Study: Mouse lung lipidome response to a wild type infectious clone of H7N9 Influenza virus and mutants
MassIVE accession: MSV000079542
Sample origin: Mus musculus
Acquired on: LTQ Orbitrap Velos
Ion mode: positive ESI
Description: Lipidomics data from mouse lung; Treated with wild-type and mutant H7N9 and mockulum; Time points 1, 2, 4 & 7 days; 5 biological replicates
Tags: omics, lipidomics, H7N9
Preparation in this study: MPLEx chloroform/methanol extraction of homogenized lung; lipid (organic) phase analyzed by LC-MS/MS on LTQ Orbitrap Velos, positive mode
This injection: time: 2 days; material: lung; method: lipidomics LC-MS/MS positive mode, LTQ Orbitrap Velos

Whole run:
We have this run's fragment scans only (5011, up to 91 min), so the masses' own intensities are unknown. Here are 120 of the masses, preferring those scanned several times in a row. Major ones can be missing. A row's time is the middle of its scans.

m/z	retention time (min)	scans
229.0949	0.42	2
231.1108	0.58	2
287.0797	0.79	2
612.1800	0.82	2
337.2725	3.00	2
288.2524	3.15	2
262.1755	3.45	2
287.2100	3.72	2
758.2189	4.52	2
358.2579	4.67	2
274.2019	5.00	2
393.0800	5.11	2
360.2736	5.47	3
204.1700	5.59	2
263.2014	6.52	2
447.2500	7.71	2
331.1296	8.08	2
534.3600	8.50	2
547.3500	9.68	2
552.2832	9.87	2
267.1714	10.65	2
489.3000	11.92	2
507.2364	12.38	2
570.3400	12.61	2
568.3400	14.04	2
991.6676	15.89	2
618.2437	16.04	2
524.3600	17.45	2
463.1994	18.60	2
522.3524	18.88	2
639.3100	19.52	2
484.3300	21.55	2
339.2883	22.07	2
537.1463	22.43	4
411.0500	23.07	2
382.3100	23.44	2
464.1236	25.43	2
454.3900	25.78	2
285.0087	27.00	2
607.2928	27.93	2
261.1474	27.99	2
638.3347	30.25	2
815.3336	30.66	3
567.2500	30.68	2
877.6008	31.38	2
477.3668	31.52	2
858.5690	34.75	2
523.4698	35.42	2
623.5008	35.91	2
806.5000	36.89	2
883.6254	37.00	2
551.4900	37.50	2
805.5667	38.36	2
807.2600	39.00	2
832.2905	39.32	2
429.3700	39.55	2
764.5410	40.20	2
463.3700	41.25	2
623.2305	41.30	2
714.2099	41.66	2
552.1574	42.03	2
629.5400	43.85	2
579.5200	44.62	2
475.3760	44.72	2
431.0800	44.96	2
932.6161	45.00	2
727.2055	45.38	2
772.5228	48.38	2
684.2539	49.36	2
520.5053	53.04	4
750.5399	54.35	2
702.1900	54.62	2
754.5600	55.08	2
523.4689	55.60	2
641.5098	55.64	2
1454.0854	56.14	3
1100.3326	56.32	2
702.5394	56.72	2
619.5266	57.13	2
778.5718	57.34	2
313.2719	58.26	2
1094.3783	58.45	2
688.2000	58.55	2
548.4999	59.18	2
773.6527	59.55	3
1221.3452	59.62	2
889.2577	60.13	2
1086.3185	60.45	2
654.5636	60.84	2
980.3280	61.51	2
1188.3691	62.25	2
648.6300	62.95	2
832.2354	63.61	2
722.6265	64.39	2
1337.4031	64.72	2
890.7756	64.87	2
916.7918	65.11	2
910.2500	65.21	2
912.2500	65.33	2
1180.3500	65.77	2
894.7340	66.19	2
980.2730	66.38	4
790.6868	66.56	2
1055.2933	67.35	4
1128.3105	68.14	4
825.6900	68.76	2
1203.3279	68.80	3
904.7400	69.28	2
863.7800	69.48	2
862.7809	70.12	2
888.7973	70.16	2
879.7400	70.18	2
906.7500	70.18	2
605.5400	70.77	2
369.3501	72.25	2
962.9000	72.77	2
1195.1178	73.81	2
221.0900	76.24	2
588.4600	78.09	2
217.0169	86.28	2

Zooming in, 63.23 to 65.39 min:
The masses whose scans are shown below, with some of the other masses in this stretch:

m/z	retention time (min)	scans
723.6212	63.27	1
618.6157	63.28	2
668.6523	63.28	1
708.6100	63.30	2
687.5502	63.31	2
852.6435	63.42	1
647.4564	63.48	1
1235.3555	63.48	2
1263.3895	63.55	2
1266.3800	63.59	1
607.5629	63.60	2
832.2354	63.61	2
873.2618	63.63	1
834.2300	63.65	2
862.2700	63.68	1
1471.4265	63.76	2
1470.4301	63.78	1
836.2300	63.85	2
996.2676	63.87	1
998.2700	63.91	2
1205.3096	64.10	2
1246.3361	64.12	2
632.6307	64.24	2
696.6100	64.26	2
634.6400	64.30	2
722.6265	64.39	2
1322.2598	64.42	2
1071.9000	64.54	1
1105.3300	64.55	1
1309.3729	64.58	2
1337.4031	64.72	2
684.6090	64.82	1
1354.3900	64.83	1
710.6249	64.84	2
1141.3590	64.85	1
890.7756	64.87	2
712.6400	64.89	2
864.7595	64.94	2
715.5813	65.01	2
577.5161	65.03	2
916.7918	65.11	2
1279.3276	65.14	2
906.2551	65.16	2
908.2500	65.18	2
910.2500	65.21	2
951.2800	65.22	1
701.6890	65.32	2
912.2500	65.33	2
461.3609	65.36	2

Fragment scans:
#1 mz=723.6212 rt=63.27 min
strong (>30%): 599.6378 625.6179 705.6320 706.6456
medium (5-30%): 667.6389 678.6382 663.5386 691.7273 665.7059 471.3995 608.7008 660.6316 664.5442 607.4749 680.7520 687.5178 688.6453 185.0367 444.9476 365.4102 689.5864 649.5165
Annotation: Best ion formula, uncertain: C43H83N2O6+. Another ion of the same compound would help confirm this.

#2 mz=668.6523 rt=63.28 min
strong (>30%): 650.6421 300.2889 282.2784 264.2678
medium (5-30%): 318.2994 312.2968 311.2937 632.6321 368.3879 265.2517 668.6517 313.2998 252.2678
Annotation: C42H86NO4+; most likely C42H85NO4 as [M+H]+. No structure assigned. Confidence 0.99. Likely class: Sphingolipids.

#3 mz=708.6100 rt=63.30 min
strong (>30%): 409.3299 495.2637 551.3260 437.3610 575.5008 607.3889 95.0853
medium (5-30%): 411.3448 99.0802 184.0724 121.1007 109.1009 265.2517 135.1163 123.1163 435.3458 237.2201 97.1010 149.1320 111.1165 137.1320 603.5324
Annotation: triacylglycerol; TG 40:2; C43H78O6; [M+NH4]+.

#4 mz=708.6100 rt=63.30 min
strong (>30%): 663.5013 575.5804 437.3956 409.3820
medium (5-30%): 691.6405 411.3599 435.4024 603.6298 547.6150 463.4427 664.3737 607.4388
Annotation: Composition C43H82NO6+; not identified further. This scan alone may not settle the call. Much of the strong signal is not assigned to this ion.

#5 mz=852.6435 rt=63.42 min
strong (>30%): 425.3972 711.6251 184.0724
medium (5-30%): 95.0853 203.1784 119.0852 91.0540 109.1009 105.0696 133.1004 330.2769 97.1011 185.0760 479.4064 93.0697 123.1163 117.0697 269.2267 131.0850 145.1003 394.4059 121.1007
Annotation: Composition C49H91NO8P+; not identified further. Confidence 0.99. Likely class: Glycerophospholipids.

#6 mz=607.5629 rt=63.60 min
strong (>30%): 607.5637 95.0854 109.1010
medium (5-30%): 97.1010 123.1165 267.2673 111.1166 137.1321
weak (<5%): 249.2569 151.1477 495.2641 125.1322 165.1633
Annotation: Composition C39H75O4+; not identified further. Confidence 1.00. Likely class: Glycerolipids.

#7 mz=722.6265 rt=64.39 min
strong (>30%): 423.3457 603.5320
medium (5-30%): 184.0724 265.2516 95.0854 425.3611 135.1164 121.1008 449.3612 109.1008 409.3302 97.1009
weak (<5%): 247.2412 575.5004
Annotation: C44H84NO6+; most likely C44H80O6 as [M+NH4]+. No structure assigned. Confidence 0.97. Likely class: Glycerolipids.

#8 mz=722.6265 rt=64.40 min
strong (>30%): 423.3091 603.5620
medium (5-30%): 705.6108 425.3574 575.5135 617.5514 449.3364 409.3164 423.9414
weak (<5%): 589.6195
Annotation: C44H84NO6+; most likely C44H80O6 as [M+NH4]+. No structure assigned. Confidence 0.91. Likely class: Glycerolipids. This scan alone may not settle the call.

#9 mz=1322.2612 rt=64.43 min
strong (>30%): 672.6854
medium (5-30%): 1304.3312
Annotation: Best ion formula, uncertain: C84H166N2NaO6+. Another ion of the same compound would help confirm this. Much of the strong signal is not assigned to this ion.

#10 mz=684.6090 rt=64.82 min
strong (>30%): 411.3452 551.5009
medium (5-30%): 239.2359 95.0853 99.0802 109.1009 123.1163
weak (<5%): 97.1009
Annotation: Lipid: TG 38:0 (C41H78O6, [M+NH4]+). Sum composition; the individual chains are not resolved.

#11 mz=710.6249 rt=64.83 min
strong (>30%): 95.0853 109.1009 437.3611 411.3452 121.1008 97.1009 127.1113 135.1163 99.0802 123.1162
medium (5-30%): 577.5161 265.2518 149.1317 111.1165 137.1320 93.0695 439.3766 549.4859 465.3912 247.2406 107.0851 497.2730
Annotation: Lipid: TG 40:1 (C43H80O6, [M+NH4]+).

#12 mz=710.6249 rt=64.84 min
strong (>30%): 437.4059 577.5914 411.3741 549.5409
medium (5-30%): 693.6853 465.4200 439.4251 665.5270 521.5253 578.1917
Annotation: Composition C43H84NO6+; not identified further. This scan alone may not settle the call.

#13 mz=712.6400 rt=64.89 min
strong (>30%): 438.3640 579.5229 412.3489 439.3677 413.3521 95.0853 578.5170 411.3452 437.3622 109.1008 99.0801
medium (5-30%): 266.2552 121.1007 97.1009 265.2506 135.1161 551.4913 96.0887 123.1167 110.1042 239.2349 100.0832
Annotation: Best ion formula, uncertain: C43H86NO6+.

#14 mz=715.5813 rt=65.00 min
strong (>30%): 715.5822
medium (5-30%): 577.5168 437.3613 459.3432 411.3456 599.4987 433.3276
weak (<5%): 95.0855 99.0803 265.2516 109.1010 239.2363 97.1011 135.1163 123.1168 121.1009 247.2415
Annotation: C43H80NaO6+; most likely C43H80O6 as [M+Na]+. No structure assigned. Confidence 1.00. Likely class: Glycerolipids.

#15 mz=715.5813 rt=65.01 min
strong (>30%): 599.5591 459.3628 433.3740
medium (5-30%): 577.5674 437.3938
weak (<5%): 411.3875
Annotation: C43H80NaO6+; most likely C43H80O6 as [M+Na]+. No structure assigned. Confidence 0.93. Likely class: Glycerolipids. This scan alone may not settle the call.

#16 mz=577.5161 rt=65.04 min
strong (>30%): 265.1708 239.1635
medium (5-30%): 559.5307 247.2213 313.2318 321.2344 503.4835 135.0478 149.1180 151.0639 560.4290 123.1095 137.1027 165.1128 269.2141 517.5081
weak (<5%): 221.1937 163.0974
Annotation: Composition C37H69O4+; not identified further. This scan alone may not settle the call.

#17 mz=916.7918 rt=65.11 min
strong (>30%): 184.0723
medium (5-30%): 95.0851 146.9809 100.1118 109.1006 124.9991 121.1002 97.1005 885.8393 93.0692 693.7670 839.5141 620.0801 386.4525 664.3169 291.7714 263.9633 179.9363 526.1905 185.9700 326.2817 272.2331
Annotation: Fragments with one fitting formula: 121.1002 C9H13+, 109.1006 C8H13+, 100.1118 C6H14N+, 97.1005 C7H13+, 95.0851 C7H11+.

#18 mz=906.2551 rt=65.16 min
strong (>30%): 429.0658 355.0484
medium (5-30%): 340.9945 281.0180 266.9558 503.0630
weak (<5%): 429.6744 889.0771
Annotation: Likely siloxane background ion. This scan alone may not settle the call. Confidence 0.93.

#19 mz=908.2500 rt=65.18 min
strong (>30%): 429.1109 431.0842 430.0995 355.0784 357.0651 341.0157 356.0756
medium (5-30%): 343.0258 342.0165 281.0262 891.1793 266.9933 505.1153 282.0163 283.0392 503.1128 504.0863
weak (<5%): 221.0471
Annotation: Likely siloxane background ion. This scan alone may not settle the call. Confidence 0.93.

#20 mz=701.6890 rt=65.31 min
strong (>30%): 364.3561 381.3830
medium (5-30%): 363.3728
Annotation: Composition C46H89N2O2+; not identified further. Confidence 0.95.

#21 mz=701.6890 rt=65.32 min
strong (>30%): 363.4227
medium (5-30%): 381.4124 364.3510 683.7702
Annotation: Composition C46H89N2O2+; not identified further. This scan alone may not settle the call. Much of the strong signal is not assigned to this ion.

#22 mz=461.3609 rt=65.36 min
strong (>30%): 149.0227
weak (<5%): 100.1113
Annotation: C29H49O4+; most likely C29H48O4 as [M+H]+. No structure assigned. Confidence 0.92. Likely class: Benzene and substituted derivatives.
Structure candidates for C29H48O4 [M+H]+, most likely first:
- 1-O-decyl 2-O-undecyl benzene-1,2-dicarboxylate, CCCCCCCCCCCOC(=O)c1ccccc1C(=O)OCCCCCCCCCC, p=0.16
- 2-henicosoxycarbonylbenzoic acid, CCCCCCCCCCCCCCCCCCCCCOC(=O)c1ccccc1C(=O)O, p=0.10
- 2-O-heptan-2-yl 1-O-tetradecyl benzene-1,2-dicarboxylate, CCCCCCCCCCCCCCOC(=O)c1ccccc1C(=O)OC(C)CCCCC, p=0.03
- something else, p=0.71

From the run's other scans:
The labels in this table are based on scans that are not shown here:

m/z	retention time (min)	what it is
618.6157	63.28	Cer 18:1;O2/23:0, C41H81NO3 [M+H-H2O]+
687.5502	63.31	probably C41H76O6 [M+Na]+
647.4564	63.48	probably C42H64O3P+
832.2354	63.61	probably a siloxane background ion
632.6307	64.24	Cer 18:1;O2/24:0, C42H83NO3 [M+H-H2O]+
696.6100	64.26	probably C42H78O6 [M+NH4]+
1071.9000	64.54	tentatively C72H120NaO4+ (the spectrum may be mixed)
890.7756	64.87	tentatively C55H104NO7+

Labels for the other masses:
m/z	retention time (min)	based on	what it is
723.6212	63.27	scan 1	tentatively C43H83N2O6+
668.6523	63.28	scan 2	probably C42H85NO4 [M+H]+
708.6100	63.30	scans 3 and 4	TG 40:2, C43H78O6 [M+NH4]+
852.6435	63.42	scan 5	C49H91NO8P+
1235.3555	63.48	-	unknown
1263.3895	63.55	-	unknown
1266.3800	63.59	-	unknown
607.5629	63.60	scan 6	C39H75O4+
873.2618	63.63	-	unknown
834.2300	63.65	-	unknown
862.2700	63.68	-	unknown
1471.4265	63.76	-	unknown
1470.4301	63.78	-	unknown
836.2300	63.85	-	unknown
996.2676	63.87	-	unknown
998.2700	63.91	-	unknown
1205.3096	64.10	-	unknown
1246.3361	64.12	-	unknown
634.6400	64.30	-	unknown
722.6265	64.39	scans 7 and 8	probably C44H80O6 [M+NH4]+
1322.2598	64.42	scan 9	tentatively C84H166N2NaO6+ (the spectrum may be mixed)
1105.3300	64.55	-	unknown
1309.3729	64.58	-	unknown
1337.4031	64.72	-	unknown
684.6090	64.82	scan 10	TG 38:0, C41H78O6 [M+NH4]+
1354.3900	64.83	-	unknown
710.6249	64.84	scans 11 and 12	TG 40:1, C43H80O6 [M+NH4]+
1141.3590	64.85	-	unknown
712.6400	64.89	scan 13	tentatively C43H86NO6+
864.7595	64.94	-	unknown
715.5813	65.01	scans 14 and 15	probably C43H80O6 [M+Na]+
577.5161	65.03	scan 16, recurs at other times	probably C37H69O4+ (perhaps background, or a peak's tail)
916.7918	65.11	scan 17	unknown
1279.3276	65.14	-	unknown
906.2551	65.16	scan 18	probably a siloxane background ion
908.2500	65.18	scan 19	probably a siloxane background ion
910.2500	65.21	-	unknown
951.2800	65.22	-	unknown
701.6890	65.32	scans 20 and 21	C46H89N2O2+
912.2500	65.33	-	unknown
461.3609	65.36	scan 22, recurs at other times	probably C29H48O4 [M+H]+ (perhaps background, or a peak's tail)